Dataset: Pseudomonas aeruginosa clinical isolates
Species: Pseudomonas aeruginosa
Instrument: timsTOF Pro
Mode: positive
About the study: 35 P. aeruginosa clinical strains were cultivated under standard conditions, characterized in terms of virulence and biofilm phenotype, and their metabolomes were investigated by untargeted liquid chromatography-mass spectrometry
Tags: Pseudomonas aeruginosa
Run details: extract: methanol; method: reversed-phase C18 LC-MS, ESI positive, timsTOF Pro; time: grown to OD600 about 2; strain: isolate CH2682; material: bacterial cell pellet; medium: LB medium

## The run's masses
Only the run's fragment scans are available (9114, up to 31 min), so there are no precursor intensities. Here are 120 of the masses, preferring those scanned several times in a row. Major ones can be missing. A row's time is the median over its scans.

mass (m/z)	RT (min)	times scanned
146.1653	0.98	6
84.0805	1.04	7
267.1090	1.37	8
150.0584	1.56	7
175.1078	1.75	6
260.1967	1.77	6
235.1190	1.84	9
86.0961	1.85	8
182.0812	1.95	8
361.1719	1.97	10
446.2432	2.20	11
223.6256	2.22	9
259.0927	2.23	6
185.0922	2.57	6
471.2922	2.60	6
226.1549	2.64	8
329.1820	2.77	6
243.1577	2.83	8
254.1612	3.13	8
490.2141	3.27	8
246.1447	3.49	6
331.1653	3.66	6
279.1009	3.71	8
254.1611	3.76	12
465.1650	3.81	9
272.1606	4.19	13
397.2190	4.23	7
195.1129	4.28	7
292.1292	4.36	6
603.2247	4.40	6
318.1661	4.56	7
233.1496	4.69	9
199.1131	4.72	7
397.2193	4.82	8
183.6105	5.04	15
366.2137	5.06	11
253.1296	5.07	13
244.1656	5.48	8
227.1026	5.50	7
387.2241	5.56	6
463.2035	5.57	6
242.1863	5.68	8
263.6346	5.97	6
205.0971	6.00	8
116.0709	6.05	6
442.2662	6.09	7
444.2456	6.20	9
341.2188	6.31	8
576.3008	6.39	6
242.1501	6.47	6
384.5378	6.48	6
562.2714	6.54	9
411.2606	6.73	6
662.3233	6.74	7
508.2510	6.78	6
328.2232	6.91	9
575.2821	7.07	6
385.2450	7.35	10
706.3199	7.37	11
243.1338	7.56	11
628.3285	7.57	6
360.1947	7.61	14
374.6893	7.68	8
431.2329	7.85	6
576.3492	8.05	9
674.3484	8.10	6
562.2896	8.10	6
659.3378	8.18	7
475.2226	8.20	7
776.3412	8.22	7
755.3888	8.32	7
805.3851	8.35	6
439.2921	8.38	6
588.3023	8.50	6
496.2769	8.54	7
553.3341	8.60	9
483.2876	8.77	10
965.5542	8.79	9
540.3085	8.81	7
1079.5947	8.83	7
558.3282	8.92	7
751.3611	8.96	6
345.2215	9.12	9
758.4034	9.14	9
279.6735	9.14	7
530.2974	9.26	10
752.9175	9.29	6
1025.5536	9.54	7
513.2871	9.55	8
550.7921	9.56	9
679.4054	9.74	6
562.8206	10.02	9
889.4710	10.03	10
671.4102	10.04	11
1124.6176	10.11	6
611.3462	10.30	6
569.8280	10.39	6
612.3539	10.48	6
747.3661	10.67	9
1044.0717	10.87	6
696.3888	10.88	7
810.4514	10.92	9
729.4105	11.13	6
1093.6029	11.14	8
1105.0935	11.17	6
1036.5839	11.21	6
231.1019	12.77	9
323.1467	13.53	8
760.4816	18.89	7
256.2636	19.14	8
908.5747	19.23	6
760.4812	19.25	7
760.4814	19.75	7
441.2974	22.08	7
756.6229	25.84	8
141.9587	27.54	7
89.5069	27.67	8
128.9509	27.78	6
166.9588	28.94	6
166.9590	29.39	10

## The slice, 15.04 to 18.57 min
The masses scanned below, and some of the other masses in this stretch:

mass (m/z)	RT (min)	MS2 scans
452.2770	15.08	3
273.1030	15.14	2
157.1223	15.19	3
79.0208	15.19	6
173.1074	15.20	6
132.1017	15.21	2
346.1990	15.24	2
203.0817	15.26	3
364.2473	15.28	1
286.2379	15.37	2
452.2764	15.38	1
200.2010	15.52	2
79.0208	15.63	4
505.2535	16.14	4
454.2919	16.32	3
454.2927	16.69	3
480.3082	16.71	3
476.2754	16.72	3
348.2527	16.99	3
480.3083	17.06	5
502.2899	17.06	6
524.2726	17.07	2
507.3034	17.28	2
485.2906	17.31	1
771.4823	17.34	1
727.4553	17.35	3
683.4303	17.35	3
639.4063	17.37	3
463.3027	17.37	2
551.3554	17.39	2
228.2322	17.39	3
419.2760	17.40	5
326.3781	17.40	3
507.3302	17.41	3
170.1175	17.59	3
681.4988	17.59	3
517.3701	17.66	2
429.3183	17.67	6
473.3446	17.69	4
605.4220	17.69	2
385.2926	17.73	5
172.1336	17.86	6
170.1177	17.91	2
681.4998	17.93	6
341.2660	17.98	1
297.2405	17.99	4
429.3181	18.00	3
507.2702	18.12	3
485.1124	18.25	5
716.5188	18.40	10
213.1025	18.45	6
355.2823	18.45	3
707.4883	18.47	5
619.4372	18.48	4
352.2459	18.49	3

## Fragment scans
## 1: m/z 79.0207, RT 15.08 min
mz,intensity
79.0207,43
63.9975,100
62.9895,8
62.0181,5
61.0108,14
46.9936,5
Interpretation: [M+H]+ of C2H6OS, probably Dimethyl sulfoxide, C[S+](C)[O-].
Ranked candidates for C2H6OS [M+H]+:
- Dimethyl sulfoxide, C[S+](C)[O-] 0.78
- none of these 0.22
Annotated peaks:
- m/z 61.0108 C2H5S+ loss of H2O
- m/z 62.9895 CH3OS+ loss of CH4
- m/z 79.0207 C2H7OS+ (precursor)

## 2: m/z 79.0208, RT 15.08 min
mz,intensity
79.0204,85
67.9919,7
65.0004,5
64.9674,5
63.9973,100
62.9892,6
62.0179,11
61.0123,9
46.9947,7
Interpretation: [M+H]+ of C2H6OS, probably Dimethyl sulfoxide, C[S+](C)[O-].
Ranked candidates for C2H6OS [M+H]+:
- Dimethyl sulfoxide, C[S+](C)[O-] 0.78
- none of these 0.22
Annotated peaks:
- m/z 46.9947 CH3S+ loss of CH4O
- m/z 62.9892 CH3OS+ loss of CH4
- m/z 79.0204 C2H7OS+ (precursor)

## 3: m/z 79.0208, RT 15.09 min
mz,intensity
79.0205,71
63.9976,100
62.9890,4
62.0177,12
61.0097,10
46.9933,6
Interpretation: [M+H]+ of C2H6OS, probably Dimethyl sulfoxide, C[S+](C)[O-]. A better scan would help confirm this.
Ranked candidates for C2H6OS [M+H]+:
- Dimethyl sulfoxide, C[S+](C)[O-] 0.84
- none of these 0.16
Annotated peaks:
- m/z 61.0097 C2H5S+ loss of H2O
- m/z 62.9890 CH3OS+ loss of CH4
- m/z 79.0205 C2H7OS+ (precursor)

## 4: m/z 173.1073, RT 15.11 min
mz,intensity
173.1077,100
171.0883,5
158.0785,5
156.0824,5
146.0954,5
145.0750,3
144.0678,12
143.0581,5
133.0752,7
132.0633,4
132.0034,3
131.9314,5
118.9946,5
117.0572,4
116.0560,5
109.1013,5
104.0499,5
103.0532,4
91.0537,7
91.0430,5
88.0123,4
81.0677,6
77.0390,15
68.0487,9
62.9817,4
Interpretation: Ion formula C11H13N2+; adduct and structure open.

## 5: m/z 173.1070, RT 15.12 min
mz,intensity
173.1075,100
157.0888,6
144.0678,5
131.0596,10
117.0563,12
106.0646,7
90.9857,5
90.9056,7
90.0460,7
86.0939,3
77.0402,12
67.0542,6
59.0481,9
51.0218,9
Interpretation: Ion formula probably C11H13N2+.

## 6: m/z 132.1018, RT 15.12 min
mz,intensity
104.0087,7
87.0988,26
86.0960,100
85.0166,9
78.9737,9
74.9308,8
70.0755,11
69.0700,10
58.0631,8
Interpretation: [M+H]+ of C6H13NO2; probably Isoleucine, CCC(C)C(N)C(=O)O or a near isomer. Class: Carboxylic acids and derivatives. A better scan would help confirm this.
Annotated peaks:
- m/z 69.0700 C5H9+ loss of CH5NO2
- m/z 86.0960 C5H12N+ loss of CH2O2

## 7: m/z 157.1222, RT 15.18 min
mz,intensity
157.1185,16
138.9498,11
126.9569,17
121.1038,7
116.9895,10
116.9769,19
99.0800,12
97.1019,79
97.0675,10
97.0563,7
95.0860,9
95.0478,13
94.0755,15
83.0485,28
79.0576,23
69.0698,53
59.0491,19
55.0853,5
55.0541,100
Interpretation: C9H17O2+; most likely C9H16O2 as [M+H]+. No structure assigned.
Annotated peaks:
- m/z 55.0541 C4H7+
- m/z 59.0491 C3H7O+ loss of C6H10O
- m/z 69.0698 C5H9+ loss of C4H8O2
- m/z 83.0485 C5H7O+ loss of C4H10O
- m/z 95.0860 C7H11+ loss of C2H6O2
- m/z 97.1019 C7H13+ loss of C2H4O2
- m/z 99.0800 C6H11O+ loss of C3H6O

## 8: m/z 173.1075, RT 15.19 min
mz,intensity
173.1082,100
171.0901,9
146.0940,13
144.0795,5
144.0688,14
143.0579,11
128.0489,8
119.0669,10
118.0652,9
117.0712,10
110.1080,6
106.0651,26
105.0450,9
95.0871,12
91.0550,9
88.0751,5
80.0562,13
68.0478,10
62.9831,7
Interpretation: Ion formula C11H13N2+; adduct and structure open.

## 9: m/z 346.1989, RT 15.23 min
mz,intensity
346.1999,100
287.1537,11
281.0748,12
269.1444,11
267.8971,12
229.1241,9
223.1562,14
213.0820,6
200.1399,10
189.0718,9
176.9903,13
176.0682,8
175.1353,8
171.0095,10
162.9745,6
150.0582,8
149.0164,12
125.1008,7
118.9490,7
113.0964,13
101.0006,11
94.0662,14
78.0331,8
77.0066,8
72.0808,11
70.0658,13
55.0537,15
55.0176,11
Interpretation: A weak lead: FA 14:2;O amide of homoserine lactone, C18H29NO4, [M+Na]+. Another ion of the same compound would help confirm this.
Annotated peaks:
- m/z 55.0176 C3H3O+
- m/z 55.0537 C4H7+
- m/z 70.0658 C4H8N+
- m/z 72.0808 C4H10N+
- m/z 78.0331 C5H4N+
- m/z 94.0662 C6H8N+
- m/z 113.0964 C7H13O+
- m/z 175.1353 C12H17N+•
- m/z 176.0682 C8H11NNaO2+
- m/z 223.1562 C13H21NO2+•
- m/z 346.1999 C18H29NNaO4+ (precursor)

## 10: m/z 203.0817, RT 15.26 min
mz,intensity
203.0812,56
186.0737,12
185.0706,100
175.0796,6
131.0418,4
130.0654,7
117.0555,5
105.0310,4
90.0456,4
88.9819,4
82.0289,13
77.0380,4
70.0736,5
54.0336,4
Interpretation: [M+H]+ of C11H10N2O2, probably Vasicinone, O=c1c2ccccc2nc2n1CCC2O. A better scan would help confirm this.
Ranked candidates for C11H10N2O2 [M+H]+:
- Vasicinone, O=c1c2ccccc2nc2n1CCC2O 0.82
- none of these 0.18
Annotated peaks:
- m/z 54.0336 C3H4N+
- m/z 77.0380 C6H5+ phenyl
- m/z 82.0289 C4H4NO+
- m/z 130.0654 C9H8N+ loss of C2H3NO2
- m/z 185.0706 C11H9N2O+ loss of H2O
- m/z 203.0812 C11H11N2O2+ (precursor)

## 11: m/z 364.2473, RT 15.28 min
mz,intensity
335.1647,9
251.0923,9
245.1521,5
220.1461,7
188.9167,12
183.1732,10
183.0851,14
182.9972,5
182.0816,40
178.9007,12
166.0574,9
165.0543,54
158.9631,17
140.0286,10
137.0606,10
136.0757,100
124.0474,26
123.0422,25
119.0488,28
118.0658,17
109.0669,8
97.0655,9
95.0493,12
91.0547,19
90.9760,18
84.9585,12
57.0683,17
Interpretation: [M+H]+ of C21H33NO4; probably N-Dodecanoyl-Tyrosine, CCCCCCCCCCCC(=O)NC(Cc1ccc(O)cc1)C(=O)O or a near isomer. Class: Carboxylic acids and derivatives.
Ranked candidates for C21H33NO4 [M+H]+:
- N-Dodecanoyl-Tyrosine, CCCCCCCCCCCC(=O)NC(Cc1ccc(O)cc1)C(=O)O 0.42
- none of these 0.58
Annotated peaks:
- m/z 91.0547 C7H7+
- m/z 95.0493 C6H7O+
- m/z 97.0655 C6H9O+
- m/z 118.0658 C8H8N+
- m/z 119.0488 C8H7O+
- m/z 136.0757 C8H10NO+
- m/z 137.0606 C8H9O2+
- m/z 165.0543 C9H9O3+
- m/z 182.0816 C9H12NO3+

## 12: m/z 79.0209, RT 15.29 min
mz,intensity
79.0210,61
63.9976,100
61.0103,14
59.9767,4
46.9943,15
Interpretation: [M+H]+ of C2H6OS, probably Dimethyl sulfoxide, C[S+](C)[O-].
Ranked candidates for C2H6OS [M+H]+:
- Dimethyl sulfoxide, C[S+](C)[O-] 0.78
- none of these 0.22
Annotated peaks:
- m/z 46.9943 CH3S+ loss of CH4O
- m/z 61.0103 C2H5S+ loss of H2O
- m/z 79.0210 C2H7OS+ (precursor)

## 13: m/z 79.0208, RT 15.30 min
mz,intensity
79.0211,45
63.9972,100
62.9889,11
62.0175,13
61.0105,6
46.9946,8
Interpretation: [M+H]+ of C2H6OS, probably Dimethyl sulfoxide, C[S+](C)[O-].
Ranked candidates for C2H6OS [M+H]+:
- Dimethyl sulfoxide, C[S+](C)[O-] 0.78
- none of these 0.22
Annotated peaks:
- m/z 46.9946 CH3S+ loss of CH4O
- m/z 61.0105 C2H5S+ loss of H2O
- m/z 79.0211 C2H7OS+ (precursor)

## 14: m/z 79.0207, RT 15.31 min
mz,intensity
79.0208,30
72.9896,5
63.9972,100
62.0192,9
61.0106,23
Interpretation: [M+H]+ of C2H6OS, probably Dimethyl sulfoxide, C[S+](C)[O-].
Ranked candidates for C2H6OS [M+H]+:
- Dimethyl sulfoxide, C[S+](C)[O-] 0.78
- none of these 0.22
Annotated peaks:
- m/z 61.0106 C2H5S+ loss of H2O
- m/z 79.0208 C2H7OS+ (precursor)

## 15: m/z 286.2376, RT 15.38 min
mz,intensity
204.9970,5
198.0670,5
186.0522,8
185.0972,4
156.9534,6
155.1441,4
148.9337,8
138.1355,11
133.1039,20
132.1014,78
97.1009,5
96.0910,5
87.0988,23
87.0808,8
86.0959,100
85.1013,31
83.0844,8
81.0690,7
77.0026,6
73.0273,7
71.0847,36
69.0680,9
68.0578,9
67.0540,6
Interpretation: C16H32NO3+; most likely C16H31NO3 as [M+H]+. No structure assigned.
Ranked candidates for C16H31NO3 [M+H]+:
- Leu-C10:0, CCCCCCCCCC(=O)NC(CC(C)C)C(=O)O 0.14
- 2-(decanoylamino)hexanoic acid, CCCCCCCCCC(=O)NC(CCCC)C(=O)O 0.04
- none of these 0.82
Annotated peaks:
- m/z 67.0540 C5H7+
- m/z 71.0847 C5H11+
- m/z 81.0690 C6H9+
- m/z 85.1013 C6H13+
- m/z 86.0959 C5H12N+
- m/z 87.0808 C5H11O+
- m/z 97.1009 C7H13+
- m/z 132.1014 C6H14NO2+
- m/z 155.1441 C10H19O+

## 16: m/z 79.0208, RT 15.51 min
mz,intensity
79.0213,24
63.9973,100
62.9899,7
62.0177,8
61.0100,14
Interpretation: [M+H]+ of C2H6OS, probably Dimethyl sulfoxide, C[S+](C)[O-].
Ranked candidates for C2H6OS [M+H]+:
- Dimethyl sulfoxide, C[S+](C)[O-] 0.78
- none of these 0.22
Annotated peaks:
- m/z 61.0100 C2H5S+ loss of H2O
- m/z 62.9899 CH3OS+ loss of CH4
- m/z 79.0213 C2H7OS+ (precursor)

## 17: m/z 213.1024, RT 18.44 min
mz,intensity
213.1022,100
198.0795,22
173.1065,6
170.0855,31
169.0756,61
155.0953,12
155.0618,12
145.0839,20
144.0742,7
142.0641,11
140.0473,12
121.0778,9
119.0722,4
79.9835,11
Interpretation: Ion formula C13H13N2O+; adduct and structure open. A better scan would help confirm this.

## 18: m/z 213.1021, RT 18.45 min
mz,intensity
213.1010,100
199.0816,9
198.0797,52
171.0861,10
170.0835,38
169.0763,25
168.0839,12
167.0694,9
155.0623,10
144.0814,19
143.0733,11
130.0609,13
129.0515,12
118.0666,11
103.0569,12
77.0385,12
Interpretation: [M+H]+ of C13H12N2O, probably Harmine, COc1ccc2c(c1)[nH]c1c(C)nccc12. Class: Harmala alkaloids.
Ranked candidates for C13H12N2O [M+H]+:
- Harmine, COc1ccc2c(c1)[nH]c1c(C)nccc12 0.83
- none of these 0.17
Annotated peaks:
- m/z 77.0385 C6H5+ phenyl
- m/z 143.0733 C10H9N+•
- m/z 144.0814 C10H10N+ loss of C3H3NO
- m/z 169.0763 C11H9N2+ loss of C2H4O
- m/z 170.0835 C11H10N2+•
- m/z 198.0797 C12H10N2O+•
- m/z 213.1010 C13H13N2O+ (precursor)

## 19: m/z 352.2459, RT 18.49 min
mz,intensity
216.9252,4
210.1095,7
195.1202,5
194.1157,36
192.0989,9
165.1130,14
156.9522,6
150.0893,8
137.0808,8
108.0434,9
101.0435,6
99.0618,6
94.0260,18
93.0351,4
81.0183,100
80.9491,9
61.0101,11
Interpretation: C18H35NNaO4+; most likely C18H35NO4 as [M+Na]+. No structure assigned.
Ranked candidates for C18H35NO4 [M+Na]+:
- CCCCCCCCC1OOC(CCCCCCCC(N)=O)O1 (in silico) 0.19
- none of these 0.81
Annotated peaks:
- m/z 94.0260 C3H5NNaO+
- m/z 137.0808 C5H13O4+
- m/z 150.0893 C7H13NNaO+
- m/z 165.1130 C7H17O4+
- m/z 192.0989 C9H15NNaO2+
- m/z 194.1157 C9H17NNaO2+
- m/z 210.1095 C9H17NNaO3+

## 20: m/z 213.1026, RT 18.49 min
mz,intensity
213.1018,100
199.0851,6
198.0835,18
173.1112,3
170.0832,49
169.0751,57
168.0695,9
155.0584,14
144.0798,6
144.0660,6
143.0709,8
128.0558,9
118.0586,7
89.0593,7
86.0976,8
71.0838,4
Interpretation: Ion formula C13H13N2O+; adduct and structure open. A better scan would help confirm this.

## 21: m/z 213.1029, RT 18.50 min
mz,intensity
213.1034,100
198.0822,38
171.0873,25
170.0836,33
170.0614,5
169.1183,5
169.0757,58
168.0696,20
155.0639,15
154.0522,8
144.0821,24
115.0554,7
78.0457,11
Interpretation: Ion formula probably C13H13N2O+. A better scan would help confirm this.

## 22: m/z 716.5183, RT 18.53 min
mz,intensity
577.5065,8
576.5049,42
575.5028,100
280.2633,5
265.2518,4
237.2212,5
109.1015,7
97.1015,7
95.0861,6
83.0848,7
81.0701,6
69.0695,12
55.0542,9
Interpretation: Fragments with one fitting formula: 109.1015 C8H13+, 97.1015 C7H13+, 95.0861 C7H11+, 81.0701 C6H9+, 69.0695 C5H9+, 55.0542 C4H7+.

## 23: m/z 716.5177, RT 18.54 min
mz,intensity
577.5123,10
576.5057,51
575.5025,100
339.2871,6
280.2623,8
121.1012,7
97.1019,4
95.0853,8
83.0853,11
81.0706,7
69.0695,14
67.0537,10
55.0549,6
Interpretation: Fragments with one fitting formula: 121.1012 C9H13+, 95.0853 C7H11+, 83.0853 C6H11+, 81.0706 C6H9+, 69.0695 C5H9+, 67.0537 C5H7+, 55.0549 C4H7+.

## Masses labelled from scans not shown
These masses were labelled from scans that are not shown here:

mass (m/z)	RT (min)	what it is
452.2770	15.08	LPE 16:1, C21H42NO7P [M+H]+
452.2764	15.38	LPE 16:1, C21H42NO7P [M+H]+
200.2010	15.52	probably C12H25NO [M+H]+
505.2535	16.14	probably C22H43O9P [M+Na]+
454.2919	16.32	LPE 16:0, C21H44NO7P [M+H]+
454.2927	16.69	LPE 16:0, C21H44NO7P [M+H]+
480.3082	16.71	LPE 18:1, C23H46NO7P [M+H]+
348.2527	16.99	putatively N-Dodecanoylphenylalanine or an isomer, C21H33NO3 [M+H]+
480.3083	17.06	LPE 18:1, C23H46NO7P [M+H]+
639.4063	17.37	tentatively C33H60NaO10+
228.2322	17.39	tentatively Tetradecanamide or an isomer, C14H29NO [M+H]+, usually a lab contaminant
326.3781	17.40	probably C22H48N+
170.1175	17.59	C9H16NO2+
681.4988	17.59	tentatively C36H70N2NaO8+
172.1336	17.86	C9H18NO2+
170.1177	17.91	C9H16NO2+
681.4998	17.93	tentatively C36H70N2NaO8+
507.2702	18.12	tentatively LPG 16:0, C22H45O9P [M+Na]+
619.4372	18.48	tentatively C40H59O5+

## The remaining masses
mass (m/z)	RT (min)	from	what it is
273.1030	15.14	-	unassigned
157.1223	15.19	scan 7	probably C9H16O2 [M+H]+
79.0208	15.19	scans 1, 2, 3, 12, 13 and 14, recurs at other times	likely Dimethyl sulfoxide, C2H6OS [M+H]+, usually a lab contaminant (perhaps background, or a peak's tail)
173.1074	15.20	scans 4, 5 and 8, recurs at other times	probably C11H13N2+ (perhaps background, or a peak's tail)
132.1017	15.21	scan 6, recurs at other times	likely Isoleucine or an isomer, C6H13NO2 [M+H]+ (perhaps background, or a peak's tail)
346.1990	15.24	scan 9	tentatively FA 14:2;O amide of homoserine lactone, C18H29NO4 [M+Na]+
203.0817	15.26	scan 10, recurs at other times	likely Vasicinone, C11H10N2O2 [M+H]+ (perhaps background, or a peak's tail)
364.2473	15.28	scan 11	likely N-Dodecanoyl-Tyrosine or an isomer, C21H33NO4 [M+H]+
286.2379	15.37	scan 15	probably C16H31NO3 [M+H]+
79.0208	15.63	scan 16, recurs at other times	likely Dimethyl sulfoxide, C2H6OS [M+H]+, usually a lab contaminant (perhaps background, or a peak's tail)
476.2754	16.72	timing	probably [M+Na]+ of the molecule that gives 454.2927 (LPE 16:0)
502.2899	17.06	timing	probably [M+Na]+ of the molecule that gives 480.3083 (LPE 18:1)
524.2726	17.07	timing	probably [M+2Na-H]+ of the molecule that gives 480.3083 (LPE 18:1)
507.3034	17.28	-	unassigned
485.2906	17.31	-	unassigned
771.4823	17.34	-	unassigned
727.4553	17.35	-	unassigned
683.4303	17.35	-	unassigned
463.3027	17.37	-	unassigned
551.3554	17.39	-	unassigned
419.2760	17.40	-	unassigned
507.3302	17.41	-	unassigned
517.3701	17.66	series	probably an ethoxylated polymer, one of a series 44.026 Da apart in neutral mass
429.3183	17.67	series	probably an ethoxylated polymer, one of a series 44.026 Da apart in neutral mass
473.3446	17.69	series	probably an ethoxylated polymer, one of a series 44.026 Da apart in neutral mass
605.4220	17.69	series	probably an ethoxylated polymer, one of a series 44.026 Da apart in neutral mass
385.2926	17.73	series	probably an ethoxylated polymer, one of a series 44.026 Da apart in neutral mass
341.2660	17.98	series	probably an ethoxylated polymer, one of a series 44.026 Da apart in neutral mass
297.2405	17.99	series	probably an ethoxylated polymer, one of a series 44.026 Da apart in neutral mass
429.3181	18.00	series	probably an ethoxylated polymer, one of a series 44.026 Da apart in neutral mass
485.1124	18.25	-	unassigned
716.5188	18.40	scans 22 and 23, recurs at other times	unassigned (perhaps background, or a peak's tail)
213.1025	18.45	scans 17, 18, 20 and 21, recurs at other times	likely Harmine, C13H12N2O [M+H]+ (perhaps background, or a peak's tail)
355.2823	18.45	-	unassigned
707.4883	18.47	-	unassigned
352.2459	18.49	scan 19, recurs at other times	probably C18H35NO4 [M+Na]+ (perhaps background, or a peak's tail)

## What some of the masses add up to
- At 16.69 min, 2 masses probably come from one molecule, LPE 16:0 (C21H44NO7P): 454.2927 [M+H]+ and 476.2754 [M+Na]+.
- At 17.06 min, 3 masses probably come from one molecule, LPE 18:1 (C23H46NO7P): 480.3083 [M+H]+, 502.2899 [M+Na]+ and 524.2726 [M+2Na-H]+.